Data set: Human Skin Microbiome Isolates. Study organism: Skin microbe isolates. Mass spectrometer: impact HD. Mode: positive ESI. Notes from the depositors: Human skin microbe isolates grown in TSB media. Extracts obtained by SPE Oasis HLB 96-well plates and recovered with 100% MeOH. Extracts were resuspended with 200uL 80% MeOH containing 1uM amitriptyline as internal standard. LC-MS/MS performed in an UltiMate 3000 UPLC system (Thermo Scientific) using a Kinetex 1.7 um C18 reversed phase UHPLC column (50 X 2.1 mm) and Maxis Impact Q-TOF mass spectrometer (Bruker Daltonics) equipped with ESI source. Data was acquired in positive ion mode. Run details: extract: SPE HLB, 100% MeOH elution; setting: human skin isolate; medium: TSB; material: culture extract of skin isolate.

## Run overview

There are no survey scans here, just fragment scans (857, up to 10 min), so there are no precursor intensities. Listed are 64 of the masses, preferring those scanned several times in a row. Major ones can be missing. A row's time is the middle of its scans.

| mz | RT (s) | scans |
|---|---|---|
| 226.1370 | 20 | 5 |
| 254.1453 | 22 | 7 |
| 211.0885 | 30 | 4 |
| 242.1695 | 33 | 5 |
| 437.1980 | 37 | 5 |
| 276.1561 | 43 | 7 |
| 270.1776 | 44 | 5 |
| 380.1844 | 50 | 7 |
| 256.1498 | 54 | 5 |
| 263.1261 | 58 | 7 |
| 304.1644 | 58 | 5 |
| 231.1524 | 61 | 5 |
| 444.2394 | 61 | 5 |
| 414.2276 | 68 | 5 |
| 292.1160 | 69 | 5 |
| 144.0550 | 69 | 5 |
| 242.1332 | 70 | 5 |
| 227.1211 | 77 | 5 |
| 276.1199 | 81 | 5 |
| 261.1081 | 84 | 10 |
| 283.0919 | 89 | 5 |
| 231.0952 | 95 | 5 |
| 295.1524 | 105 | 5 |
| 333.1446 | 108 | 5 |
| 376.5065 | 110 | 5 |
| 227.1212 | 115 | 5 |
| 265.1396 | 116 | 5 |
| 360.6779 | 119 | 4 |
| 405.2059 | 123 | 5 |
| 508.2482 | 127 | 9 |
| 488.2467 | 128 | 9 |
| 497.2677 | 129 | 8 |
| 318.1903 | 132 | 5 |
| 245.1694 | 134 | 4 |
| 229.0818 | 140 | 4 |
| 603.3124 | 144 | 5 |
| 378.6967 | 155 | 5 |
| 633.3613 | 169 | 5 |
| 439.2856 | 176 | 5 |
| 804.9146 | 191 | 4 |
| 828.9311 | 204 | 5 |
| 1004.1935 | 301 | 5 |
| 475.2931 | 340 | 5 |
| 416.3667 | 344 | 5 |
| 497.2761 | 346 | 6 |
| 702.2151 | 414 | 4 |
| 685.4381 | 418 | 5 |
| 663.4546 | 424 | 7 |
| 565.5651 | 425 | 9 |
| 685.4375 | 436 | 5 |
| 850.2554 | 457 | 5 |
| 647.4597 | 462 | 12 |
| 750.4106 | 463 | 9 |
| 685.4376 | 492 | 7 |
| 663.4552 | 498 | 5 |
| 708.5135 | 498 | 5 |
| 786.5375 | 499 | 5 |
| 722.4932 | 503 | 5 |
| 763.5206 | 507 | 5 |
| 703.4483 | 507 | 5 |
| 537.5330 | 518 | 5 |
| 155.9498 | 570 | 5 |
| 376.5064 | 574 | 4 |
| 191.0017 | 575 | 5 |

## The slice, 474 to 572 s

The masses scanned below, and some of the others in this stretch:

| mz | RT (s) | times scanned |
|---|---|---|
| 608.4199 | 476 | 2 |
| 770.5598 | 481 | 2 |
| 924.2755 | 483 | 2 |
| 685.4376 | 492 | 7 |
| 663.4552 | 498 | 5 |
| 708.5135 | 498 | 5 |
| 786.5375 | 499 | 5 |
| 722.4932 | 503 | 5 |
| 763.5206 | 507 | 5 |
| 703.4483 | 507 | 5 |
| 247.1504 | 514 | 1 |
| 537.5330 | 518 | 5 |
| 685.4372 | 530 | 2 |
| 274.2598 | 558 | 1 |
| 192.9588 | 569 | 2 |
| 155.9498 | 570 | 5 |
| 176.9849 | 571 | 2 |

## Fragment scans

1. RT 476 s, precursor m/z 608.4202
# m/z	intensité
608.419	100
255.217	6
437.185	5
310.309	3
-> Best ion formula, uncertain: C31H64NO6P2+. A better scan would help confirm this.

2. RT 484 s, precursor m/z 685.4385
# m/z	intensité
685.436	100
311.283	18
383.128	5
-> [M+Na]+ of C42H63O4P; best candidate, uncertain: Tris(2,4-di-tert-butylphenyl)phosphate, CC(C)(C)c1ccc(OP(=O)(Oc2ccc(C(C)(C)C)cc2C(C)(C)C)Oc2ccc(C(C)(C)C)cc2C(C)(C)C)c(C(C)(C)C)c1. Another ion of the same compound would help confirm this.

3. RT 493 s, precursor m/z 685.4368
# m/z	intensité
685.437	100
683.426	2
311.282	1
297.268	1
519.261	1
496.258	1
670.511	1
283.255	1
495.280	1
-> Composition C42H63NaO4P+; not identified further. Another ion of the same compound would help confirm this.

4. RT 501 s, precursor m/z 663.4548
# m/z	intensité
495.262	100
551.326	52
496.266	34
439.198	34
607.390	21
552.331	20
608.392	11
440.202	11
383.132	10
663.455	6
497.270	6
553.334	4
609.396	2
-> Composition C42H64O4P+; not identified further. A better scan would help confirm this.

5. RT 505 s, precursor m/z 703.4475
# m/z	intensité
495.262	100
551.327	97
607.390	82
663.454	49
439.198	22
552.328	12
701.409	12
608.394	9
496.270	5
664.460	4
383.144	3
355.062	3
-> Best ion formula, uncertain: C42H65NaO5P+.
Peaks: 495.262 = C28H41NaO4P+ | 663.454 = C42H64O4P+ (HNaO lost)

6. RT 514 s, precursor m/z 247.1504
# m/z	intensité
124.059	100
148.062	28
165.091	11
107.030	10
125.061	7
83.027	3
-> Unknown.

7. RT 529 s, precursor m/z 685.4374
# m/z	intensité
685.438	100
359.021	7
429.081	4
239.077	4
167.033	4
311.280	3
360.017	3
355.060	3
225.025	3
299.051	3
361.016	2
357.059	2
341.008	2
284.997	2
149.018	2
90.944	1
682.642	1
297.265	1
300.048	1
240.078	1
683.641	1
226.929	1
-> Best ion formula, uncertain: C42H63NaO4P+. Another ion of the same compound would help confirm this.

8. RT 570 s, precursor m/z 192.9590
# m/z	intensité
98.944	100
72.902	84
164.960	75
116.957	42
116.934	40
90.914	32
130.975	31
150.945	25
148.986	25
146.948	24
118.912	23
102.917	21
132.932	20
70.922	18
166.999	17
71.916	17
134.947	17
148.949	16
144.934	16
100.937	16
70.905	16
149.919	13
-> Reads as inorganic or metal-containing ion.

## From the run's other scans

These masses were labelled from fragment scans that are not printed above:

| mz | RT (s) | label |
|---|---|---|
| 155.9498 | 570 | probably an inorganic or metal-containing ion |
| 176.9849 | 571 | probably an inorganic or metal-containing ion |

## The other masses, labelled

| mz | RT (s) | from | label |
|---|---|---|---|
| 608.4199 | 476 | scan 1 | tentatively C31H64NO6P2+ |
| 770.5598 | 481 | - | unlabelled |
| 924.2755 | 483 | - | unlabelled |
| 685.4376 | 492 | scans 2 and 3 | tentatively Tris(2,4-di-tert-butylphenyl)phosphate, C42H63O4P [M+Na]+, usually a lab contaminant |
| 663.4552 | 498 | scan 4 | probably C42H64O4P+ |
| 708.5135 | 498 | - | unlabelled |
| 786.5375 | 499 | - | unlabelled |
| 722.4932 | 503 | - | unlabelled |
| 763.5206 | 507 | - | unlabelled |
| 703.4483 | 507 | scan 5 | tentatively C42H65NaO5P+ |
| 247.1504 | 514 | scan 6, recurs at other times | unlabelled (perhaps background, or a peak's tail) |
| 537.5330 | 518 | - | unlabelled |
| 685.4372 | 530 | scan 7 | tentatively C42H63NaO4P+ |
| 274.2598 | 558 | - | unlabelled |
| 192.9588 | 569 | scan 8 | probably an inorganic or metal-containing ion |